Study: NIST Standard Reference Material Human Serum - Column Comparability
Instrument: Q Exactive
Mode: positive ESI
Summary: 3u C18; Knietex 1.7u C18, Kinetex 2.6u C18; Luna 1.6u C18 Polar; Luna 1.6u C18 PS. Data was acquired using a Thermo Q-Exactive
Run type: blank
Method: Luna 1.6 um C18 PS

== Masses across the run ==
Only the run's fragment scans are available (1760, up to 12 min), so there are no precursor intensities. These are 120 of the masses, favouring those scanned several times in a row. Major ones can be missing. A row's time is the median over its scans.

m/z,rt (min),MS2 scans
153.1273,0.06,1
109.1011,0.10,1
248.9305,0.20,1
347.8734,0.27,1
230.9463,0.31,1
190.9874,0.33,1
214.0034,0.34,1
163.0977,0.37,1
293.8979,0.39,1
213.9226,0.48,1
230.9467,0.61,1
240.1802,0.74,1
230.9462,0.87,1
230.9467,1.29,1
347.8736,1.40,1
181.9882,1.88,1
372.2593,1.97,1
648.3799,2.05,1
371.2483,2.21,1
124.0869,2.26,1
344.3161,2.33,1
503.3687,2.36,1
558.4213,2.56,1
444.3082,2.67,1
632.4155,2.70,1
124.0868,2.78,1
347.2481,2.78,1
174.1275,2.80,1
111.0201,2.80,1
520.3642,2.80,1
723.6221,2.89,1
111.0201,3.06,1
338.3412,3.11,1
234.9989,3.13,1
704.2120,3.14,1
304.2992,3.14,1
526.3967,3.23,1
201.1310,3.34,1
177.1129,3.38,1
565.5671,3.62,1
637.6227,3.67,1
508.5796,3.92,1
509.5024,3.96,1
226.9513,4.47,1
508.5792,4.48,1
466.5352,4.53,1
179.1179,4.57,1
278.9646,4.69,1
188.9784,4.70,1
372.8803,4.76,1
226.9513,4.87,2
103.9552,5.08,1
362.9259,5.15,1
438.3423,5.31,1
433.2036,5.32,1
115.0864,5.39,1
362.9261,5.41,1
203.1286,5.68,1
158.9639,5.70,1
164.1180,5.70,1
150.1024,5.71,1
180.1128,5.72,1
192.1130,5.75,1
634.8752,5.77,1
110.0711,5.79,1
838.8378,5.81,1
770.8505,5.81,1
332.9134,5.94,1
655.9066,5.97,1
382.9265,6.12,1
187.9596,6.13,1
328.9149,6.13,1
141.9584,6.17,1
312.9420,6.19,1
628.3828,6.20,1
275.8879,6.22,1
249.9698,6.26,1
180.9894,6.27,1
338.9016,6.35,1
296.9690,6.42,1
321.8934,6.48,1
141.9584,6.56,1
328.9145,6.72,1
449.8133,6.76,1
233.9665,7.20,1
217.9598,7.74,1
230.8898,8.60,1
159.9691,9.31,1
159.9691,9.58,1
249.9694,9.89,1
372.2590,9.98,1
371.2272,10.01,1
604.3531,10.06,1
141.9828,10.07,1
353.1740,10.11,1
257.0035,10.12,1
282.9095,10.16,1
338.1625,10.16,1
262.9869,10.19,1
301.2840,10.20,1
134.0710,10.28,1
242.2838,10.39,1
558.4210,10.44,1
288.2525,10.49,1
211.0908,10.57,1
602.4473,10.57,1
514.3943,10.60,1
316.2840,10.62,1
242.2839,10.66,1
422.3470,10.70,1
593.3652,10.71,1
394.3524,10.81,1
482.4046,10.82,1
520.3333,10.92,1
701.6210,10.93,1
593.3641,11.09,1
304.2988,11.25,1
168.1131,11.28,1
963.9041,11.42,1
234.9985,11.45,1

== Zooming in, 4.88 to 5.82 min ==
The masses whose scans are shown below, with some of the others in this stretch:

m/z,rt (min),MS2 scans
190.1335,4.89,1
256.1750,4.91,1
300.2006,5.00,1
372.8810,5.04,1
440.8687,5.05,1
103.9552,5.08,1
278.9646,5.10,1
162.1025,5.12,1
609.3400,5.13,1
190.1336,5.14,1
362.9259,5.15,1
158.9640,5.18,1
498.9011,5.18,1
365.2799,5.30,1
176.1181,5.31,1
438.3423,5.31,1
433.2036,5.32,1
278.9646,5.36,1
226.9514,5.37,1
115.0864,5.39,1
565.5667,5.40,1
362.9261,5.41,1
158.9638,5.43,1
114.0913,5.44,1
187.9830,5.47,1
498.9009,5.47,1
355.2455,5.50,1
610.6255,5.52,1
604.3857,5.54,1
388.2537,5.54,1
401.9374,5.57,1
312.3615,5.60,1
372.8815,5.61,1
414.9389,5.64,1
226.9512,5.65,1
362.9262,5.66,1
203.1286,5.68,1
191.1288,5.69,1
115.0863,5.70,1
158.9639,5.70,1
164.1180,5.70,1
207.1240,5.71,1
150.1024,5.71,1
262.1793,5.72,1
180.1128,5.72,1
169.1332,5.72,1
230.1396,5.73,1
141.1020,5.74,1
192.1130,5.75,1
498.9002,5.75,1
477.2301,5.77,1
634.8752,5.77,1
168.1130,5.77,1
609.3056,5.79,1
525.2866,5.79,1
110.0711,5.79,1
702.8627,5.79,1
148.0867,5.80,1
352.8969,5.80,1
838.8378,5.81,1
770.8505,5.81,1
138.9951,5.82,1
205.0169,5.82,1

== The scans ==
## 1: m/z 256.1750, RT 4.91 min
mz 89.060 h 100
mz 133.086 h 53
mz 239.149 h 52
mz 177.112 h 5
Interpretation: [M+NH4]+ of C10H22O6; best candidate, uncertain: pentaethylene glycol, OCCOCCOCCOCCOCCO. Confidence 0.64. Class: Organooxygen compounds.
Peak formulas, by exact mass:
89.060 C4H9O2+
133.086 C6H13O3+
177.112 C8H17O4+
239.149 C10H23O6+ loss of NH3
Chance of each structure for C10H22O6 [M+NH4]+:
64% pentaethylene glycol, OCCOCCOCCOCCOCCO
36% not listed

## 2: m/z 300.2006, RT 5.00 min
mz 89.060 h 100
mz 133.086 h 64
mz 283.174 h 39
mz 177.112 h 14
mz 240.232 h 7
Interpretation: [M+NH4]+ of C12H26O7; best candidate, uncertain: Hexaethylene glycol, OCCOCCOCCOCCOCCOCCO. Confidence 0.53.
Peak formulas, by exact mass:
89.060 C4H9O2+
133.086 C6H13O3+
283.174 C12H27O7+ loss of NH3
Chance of each structure for C12H26O7 [M+NH4]+:
53% Hexaethylene glycol, OCCOCCOCCOCCOCCOCCO
47% not listed

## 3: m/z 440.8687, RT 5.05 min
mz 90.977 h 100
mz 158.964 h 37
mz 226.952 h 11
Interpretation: Likely inorganic or metal-containing ion. Confidence 0.80.

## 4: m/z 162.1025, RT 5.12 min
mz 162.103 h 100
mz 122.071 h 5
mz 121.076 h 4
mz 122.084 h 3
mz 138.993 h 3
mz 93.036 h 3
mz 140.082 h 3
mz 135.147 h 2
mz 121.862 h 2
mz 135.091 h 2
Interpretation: Ion formula C9H12N3+; adduct and structure open. Confidence 0.95.
Peak formulas, by exact mass:
121.076 C7H9N2+ loss of C2H3N
122.071 C6H8N3+ loss of C3H4
122.084 C7H10N2+•
135.091 C8H11N2+ loss of HCN
162.103 precursor

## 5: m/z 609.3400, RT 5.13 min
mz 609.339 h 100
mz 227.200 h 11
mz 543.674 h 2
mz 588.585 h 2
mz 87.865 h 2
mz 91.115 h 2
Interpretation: Likely Cc1cc(CCC(=O)OCCOCCOCCOC(=O)CCc2cc(C)c(O)c(C(C)(C)C)c2)cc(C(C)(C)C)c1O (C34H50O8, [M+Na]+). Confidence 0.73. Class: Benzene and substituted derivatives. Another ion of the same compound would help confirm this.
Peak formulas, by exact mass:
227.200 C14H27O2+
609.339 precursor

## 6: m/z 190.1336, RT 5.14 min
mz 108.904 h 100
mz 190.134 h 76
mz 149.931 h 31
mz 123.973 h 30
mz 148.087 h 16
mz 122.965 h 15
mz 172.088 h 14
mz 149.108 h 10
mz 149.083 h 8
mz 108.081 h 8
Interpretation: Precursor loses C3H6 to 148.087. Formula: undetermined. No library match.

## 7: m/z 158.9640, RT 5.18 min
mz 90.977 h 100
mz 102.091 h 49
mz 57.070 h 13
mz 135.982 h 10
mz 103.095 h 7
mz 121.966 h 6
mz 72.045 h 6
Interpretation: Likely salt cluster ion. Confidence 0.80.

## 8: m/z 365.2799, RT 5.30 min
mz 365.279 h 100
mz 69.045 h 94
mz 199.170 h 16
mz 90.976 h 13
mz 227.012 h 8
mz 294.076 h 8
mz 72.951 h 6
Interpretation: Ion formula probably C21H37N2O3+. Confidence 0.62.
Peak formulas, by exact mass:
69.045 C3H5N2+
199.170 C12H23O2+ loss of C9H14N2O
365.279 precursor

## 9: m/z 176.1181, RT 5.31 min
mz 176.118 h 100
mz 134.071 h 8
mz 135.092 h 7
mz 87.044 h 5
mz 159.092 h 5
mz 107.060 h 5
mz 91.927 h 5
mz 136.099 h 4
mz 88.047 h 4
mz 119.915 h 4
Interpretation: Ion formula C10H14N3+; adduct and structure open. Confidence 0.93.
Peak formulas, by exact mass:
107.060 C6H7N2+ loss of C4H7N
134.071 C7H8N3+ loss of C3H6
135.092 C8H11N2+ loss of C2H3N
136.099 C8H12N2+•
159.092 C10H11N2+ loss of NH3
176.118 precursor

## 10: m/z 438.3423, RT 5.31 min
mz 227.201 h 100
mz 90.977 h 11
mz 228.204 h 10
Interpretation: [M+NH4]+ of C22H44O7; a weak lead is CCCCCCCCCCCC(=O)OCCOCCOCCOCCOCCO or something close to it. Confidence 0.52. Class: Fatty Acyls.
Peak formulas, by exact mass:
227.201 C14H27O2+
Chance of each structure for C22H44O7 [M+NH4]+:
43% CCCCCCCCCCCC(=O)OCCOCCOCCOCCOCCO
57% not listed

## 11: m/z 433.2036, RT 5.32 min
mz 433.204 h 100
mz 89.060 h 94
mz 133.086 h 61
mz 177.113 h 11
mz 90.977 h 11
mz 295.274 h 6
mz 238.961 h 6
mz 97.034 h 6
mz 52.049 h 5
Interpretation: Tentative formulas, best first: C24H33O5S+, score 0.23; C18H34NaO10+, score 0.21; C20H33O10+, score 0.08. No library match.

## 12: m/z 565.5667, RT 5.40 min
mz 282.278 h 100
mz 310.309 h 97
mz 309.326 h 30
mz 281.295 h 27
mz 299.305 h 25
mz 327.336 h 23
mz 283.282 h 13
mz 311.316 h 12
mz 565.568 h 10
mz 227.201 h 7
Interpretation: [M+H]+ of C36H72N2O2; a weak lead is N-[2-(hexadecanoylamino)ethyl]octadecanamide, CCCCCCCCCCCCCCCCCC(=O)NCCNC(=O)CCCCCCCCCCCCCCC or something close to it. Confidence 0.52.
Peak formulas, by exact mass:
227.201 C14H27O2+
281.295 C18H37N2+
282.278 C18H36NO+
299.305 C18H39N2O+
309.326 C20H41N2+
310.309 C20H40NO+
327.336 C20H43N2O+
565.568 precursor
Chance of each structure for C36H72N2O2 [M+H]+:
43% N-[2-(hexadecanoylamino)ethyl]octadecanamide, CCCCCCCCCCCCCCCCCC(=O)NCCNC(=O)CCCCCCCCCCCCCCC
57% not listed

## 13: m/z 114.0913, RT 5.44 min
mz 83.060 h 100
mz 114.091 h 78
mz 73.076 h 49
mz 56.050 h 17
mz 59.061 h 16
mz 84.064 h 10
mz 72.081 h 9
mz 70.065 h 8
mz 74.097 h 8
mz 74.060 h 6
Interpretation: Likely formula C6H11NO ([M+H]+, ion C6H12NO+). Much of the strong signal is not assigned to this ion.

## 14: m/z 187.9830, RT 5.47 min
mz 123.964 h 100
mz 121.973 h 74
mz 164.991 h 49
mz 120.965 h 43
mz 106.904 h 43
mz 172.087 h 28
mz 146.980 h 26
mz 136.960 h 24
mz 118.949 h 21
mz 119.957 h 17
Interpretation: Likely inorganic or metal-containing ion. Confidence 0.80.

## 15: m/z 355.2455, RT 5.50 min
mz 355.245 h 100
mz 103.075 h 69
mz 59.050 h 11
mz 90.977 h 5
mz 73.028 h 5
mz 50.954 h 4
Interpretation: Tentative formulas, best first: C20H35O5+, score 0.26. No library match.

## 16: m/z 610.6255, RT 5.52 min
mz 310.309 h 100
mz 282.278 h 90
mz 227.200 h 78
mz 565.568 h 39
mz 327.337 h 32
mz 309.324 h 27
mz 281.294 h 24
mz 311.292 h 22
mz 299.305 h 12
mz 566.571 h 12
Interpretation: Precursor loses C2H7N to 565.568. Tentative formulas, best first: C38H80N3O2+, score 0.09. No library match.

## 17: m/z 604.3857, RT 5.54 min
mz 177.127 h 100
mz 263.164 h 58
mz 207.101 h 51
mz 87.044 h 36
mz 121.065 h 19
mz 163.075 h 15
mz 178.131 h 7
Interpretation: [M+NH4]+ of C34H50O8; best candidate, uncertain: Cc1cc(CCC(=O)OCCOCCOCCOC(=O)CCc2cc(C)c(O)c(C(C)(C)C)c2)cc(C(C)(C)C)c1O. Confidence 0.62.
Peak formulas, by exact mass:
87.044 C4H7O2+
121.065 C8H9O+
163.075 C10H11O2+
177.127 C12H17O+
207.101 C12H15O3+
263.164 C16H23O3+
Chance of each structure for C34H50O8 [M+NH4]+:
62% Cc1cc(CCC(=O)OCCOCCOCCOC(=O)CCc2cc(C)c(O)c(C(C)(C)C)c2)cc(C(C)(C)C)c1O
38% not listed

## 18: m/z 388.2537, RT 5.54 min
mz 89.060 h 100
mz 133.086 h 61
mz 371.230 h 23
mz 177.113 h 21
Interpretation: [M+NH4]+ of C16H34O9; best candidate, uncertain: Octaethylene glycol, OCCOCCOCCOCCOCCOCCOCCOCCO. Confidence 0.53.
Peak formulas, by exact mass:
89.060 C4H9O2+
133.086 C6H13O3+
177.113 C8H17O4+
Chance of each structure for C16H34O9 [M+NH4]+:
53% Octaethylene glycol, OCCOCCOCCOCCOCCOCCOCCOCCO
47% not listed

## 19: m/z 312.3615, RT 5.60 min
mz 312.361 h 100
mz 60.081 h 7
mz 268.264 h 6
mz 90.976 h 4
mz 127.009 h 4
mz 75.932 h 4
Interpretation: Ion formula probably C21H46N+.

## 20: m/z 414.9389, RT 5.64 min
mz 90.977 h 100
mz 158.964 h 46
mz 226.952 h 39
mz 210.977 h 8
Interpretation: Likely inorganic or metal-containing ion. Confidence 0.80.

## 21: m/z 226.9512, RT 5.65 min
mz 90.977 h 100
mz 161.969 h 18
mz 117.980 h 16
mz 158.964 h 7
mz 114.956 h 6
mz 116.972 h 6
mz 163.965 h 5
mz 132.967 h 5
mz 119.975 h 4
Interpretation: Likely salt cluster ion. Confidence 0.80.

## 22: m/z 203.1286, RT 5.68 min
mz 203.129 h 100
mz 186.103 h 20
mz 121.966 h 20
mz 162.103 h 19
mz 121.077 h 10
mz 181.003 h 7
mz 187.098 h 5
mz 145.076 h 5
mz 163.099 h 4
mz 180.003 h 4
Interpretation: Ion formula C11H15N4+; adduct and structure open. This scan alone may not settle the call. Confidence 0.91.
Peak formulas, by exact mass:
121.077 C7H9N2+ loss of C4H6N2
145.076 C9H9N2+ loss of C2H6N2
162.103 C9H12N3+ loss of C2H3N
163.099 C8H11N4+ loss of C3H4
186.103 C11H12N3+ loss of NH3
187.098 C10H11N4+ loss of CH4
203.129 precursor

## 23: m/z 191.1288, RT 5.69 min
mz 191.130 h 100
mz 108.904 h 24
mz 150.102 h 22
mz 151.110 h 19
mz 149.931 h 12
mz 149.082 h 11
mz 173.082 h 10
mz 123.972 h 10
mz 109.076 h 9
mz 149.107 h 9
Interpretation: Ion formula C10H15N4+; adduct and structure open. Another ion of the same compound would help confirm this. Confidence 0.98.
Peak formulas, by exact mass:
109.076 C6H9N2+ loss of C4H6N2
149.082 C7H9N4+ loss of C3H6
149.107 C9H13N2+ loss of CH2N2
150.102 C8H12N3+ loss of C2H3N
151.110 C8H13N3+•
191.130 precursor

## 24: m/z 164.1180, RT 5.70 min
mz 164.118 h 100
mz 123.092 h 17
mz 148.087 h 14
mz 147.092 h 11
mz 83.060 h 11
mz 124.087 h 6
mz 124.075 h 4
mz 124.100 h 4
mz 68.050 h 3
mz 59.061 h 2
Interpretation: Ion formula C9H14N3+; adduct and structure open. Confidence 1.00.
Peak formulas, by exact mass:
59.061 C2H7N2+ loss of C7H7N
68.050 C4H6N+ loss of C5H8N2
83.060 C4H7N2+ loss of C5H7N
123.092 C7H11N2+ loss of C2H3N
124.087 C6H10N3+ loss of C3H4
147.092 C9H11N2+ loss of NH3
148.087 C8H10N3+ loss of CH4
164.118 precursor

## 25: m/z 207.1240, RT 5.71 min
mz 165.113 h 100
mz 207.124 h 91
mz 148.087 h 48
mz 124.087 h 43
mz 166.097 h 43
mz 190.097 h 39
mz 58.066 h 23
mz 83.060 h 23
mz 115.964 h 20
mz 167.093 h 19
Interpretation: Ion formula C10H15N4O+; adduct and structure open. Confidence 1.00.
Peak formulas, by exact mass:
58.066 C3H8N+ loss of C7H7N3O
83.060 C4H7N2+ loss of C6H8N2O
124.087 C6H10N3+ loss of C4H5NO
148.087 C8H10N3+ loss of C2H5NO
165.113 C8H13N4+ loss of C2H2O
166.097 C8H12N3O+ loss of C2H3N
167.093 C7H11N4O+ loss of C3H4
190.097 C10H12N3O+ loss of NH3
207.124 precursor

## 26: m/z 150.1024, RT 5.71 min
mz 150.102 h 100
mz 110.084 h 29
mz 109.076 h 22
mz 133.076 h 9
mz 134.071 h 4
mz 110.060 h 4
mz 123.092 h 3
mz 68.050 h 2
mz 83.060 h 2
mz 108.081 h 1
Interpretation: Ion formula C8H12N3+; adduct and structure open. Confidence 1.00.
Peak formulas, by exact mass:
68.050 C4H6N+ loss of C4H6N2
83.060 C4H7N2+ loss of C4H5N
108.081 C7H10N+ loss of CH2N2
109.076 C6H9N2+ loss of C2H3N
123.092 C7H11N2+ loss of HCN
133.076 C8H9N2+ loss of NH3
134.071 C7H8N3+ loss of CH4
150.102 precursor

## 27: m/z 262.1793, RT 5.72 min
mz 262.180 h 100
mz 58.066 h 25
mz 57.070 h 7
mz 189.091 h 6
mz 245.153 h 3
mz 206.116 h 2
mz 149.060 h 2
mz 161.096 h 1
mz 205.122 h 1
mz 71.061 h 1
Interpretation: Ion formula C16H24NO2+; adduct and structure open. Confidence 1.00.
Peak formulas, by exact mass:
57.070 C4H9+
58.066 C3H8N+
149.060 C9H9O2+ loss of C7H15N
161.096 C11H13O+ loss of C5H11NO
189.091 C12H13O2+ loss of C4H11N
205.122 C13H17O2+ loss of C3H7N
245.153 C16H21O2+ loss of NH3
262.180 precursor

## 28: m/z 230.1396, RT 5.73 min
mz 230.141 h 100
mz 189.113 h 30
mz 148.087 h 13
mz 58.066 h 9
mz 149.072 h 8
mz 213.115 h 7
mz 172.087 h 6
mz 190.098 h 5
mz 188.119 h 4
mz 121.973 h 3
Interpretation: Ion formula C12H16N5+; adduct and structure open. Confidence 1.00.
Peak formulas, by exact mass:
58.066 C3H8N+ loss of C9H8N4
148.087 C8H10N3+ loss of C4H6N2
172.087 C10H10N3+ loss of C2H6N2
188.119 C11H14N3+ loss of CH2N2
189.113 C10H13N4+ loss of C2H3N
213.115 C12H13N4+ loss of NH3
230.141 precursor

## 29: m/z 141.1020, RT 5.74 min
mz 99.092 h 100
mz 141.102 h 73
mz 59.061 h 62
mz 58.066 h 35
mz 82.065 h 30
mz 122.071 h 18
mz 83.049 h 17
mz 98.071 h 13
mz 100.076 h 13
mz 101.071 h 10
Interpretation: Ion formula C7H13N2O+; adduct and structure open. Confidence 1.00.
Peak formulas, by exact mass:
58.066 C3H8N+ loss of C4H5NO
59.061 C2H7N2+ loss of C5H6O
82.065 C5H8N+ loss of C2H5NO
83.049 C5H7O+ loss of C2H6N2
99.092 C5H11N2+ loss of C2H2O
100.076 C5H10NO+ loss of C2H3N
101.071 C4H9N2O+ loss of C3H4
141.102 precursor

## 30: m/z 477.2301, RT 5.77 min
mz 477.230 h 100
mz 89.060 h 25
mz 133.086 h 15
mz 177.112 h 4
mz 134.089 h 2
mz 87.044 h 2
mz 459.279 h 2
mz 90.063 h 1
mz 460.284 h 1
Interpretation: Tentative formulas, best first: C20H38NaO11+, score 0.25; C22H37O11+, score 0.16; C26H37O6S+, score 0.09. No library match.

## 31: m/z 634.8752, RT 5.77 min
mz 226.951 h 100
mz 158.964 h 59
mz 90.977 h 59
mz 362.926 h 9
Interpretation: Likely salt cluster ion. Confidence 0.80.

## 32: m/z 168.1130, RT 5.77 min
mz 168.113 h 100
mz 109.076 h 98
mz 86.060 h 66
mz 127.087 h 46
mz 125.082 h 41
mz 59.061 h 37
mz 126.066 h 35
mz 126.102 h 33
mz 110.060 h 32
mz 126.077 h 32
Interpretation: Ion formula C8H14N3O+; adduct and structure open. Confidence 0.99.
Peak formulas, by exact mass:
59.061 C2H7N2+ loss of C6H7NO
86.060 C4H8NO+ loss of C4H6N2
109.076 C6H9N2+ loss of C2H5NO
110.060 C6H8NO+ loss of C2H6N2
126.066 C5H8N3O+ loss of C3H6
126.102 C6H12N3+ loss of C2H2O
127.087 C6H11N2O+ loss of C2H3N
168.113 precursor

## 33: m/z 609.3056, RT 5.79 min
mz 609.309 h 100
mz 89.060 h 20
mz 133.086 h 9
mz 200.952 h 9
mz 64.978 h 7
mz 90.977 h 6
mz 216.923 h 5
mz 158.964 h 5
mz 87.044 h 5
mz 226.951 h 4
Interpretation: Formula: undetermined. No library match.

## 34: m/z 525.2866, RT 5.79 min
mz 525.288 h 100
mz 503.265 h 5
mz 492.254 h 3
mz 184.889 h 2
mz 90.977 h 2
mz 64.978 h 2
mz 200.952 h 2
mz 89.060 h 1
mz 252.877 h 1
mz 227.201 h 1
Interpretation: Ion formula probably C22H46NaO12+. Another ion of the same compound would help confirm this.

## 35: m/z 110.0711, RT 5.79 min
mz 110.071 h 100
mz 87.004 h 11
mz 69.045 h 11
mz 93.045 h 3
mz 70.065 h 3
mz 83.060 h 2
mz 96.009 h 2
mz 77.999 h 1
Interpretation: Ion formula C5H8N3+; adduct and structure open. Confidence 1.00.
Peak formulas, by exact mass:
69.045 C3H5N2+ loss of C2H3N
70.065 C4H8N+ loss of CN2
83.060 C4H7N2+ loss of HCN
93.045 C5H5N2+ loss of NH3
110.071 precursor

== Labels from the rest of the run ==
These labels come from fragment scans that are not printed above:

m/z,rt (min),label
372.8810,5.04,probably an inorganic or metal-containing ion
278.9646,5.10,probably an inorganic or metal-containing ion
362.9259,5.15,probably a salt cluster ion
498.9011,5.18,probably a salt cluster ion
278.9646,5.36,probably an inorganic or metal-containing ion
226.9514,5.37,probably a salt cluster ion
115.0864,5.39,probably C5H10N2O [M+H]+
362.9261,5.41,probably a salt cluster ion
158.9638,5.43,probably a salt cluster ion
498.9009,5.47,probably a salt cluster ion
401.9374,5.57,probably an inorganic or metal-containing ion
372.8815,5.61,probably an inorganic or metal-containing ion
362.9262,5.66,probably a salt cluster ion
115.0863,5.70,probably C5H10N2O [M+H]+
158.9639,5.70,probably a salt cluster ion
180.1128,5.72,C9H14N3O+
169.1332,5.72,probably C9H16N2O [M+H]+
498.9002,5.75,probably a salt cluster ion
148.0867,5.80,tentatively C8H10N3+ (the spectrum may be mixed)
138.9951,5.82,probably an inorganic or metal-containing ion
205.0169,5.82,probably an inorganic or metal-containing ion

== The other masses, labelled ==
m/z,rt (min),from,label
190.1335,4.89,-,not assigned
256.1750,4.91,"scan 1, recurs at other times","tentatively pentaethylene glycol, C10H22O6 [M+NH4]+, usually a lab contaminant (perhaps background, or a peak's tail)"
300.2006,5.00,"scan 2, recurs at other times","tentatively Hexaethylene glycol, C12H26O7 [M+NH4]+, usually a lab contaminant (perhaps background, or a peak's tail)"
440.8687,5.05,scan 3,probably an inorganic or metal-containing ion
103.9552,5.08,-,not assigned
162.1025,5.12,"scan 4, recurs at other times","C9H12N3+ (perhaps background, or a peak's tail)"
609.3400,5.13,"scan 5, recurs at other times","likely Cc1cc(CCC(=O)OCCOCCOCCOC(=O)CCc2cc(C)c(O)c(C(C)(C)C)c2)cc(C(C)(C)C)c1O, C34H50O8 [M+Na]+, usually a lab contaminant (perhaps background, or a peak's tail)"
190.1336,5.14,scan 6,not assigned
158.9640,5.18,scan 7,probably a salt cluster ion
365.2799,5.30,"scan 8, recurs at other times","tentatively C21H37N2O3+ (perhaps background, or a peak's tail)"
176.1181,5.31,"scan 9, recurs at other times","C10H14N3+ (perhaps background, or a peak's tail)"
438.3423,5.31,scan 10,"tentatively CCCCCCCCCCCC(=O)OCCOCCOCCOCCOCCO or an isomer, C22H44O7 [M+NH4]+, usually a lab contaminant"
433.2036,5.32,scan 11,not assigned
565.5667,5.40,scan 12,"tentatively N-[2-(hexadecanoylamino)ethyl]octadecanamide or an isomer, C36H72N2O2 [M+H]+, usually a lab contaminant"
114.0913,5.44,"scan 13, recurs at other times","probably C6H11NO [M+H]+ (the spectrum may be mixed) (perhaps background, or a peak's tail)"
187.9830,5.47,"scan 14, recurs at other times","probably an inorganic or metal-containing ion (perhaps background, or a peak's tail)"
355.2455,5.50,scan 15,not assigned
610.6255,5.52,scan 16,not assigned
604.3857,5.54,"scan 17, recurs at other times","tentatively Cc1cc(CCC(=O)OCCOCCOCCOC(=O)CCc2cc(C)c(O)c(C(C)(C)C)c2)cc(C(C)(C)C)c1O, C34H50O8 [M+NH4]+, usually a lab contaminant (perhaps background, or a peak's tail)"
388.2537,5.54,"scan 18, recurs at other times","tentatively Octaethylene glycol, C16H34O9 [M+NH4]+, usually a lab contaminant (perhaps background, or a peak's tail)"
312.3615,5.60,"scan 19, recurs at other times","tentatively C21H46N+ (perhaps background, or a peak's tail)"
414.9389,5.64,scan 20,probably an inorganic or metal-containing ion
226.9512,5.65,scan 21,probably a salt cluster ion
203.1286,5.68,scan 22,probably C11H15N4+
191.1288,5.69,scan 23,probably C10H15N4+
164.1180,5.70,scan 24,C9H14N3+
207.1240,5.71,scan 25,C10H15N4O+
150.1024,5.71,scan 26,C8H12N3+
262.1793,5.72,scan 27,C16H24NO2+
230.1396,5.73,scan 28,C12H16N5+
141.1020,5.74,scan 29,C7H13N2O+
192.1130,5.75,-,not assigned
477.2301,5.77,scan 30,not assigned
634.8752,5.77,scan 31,probably a salt cluster ion
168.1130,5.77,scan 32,C8H14N3O+
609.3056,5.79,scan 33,not assigned
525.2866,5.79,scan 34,tentatively C22H46NaO12+
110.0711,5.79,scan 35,C5H8N3+
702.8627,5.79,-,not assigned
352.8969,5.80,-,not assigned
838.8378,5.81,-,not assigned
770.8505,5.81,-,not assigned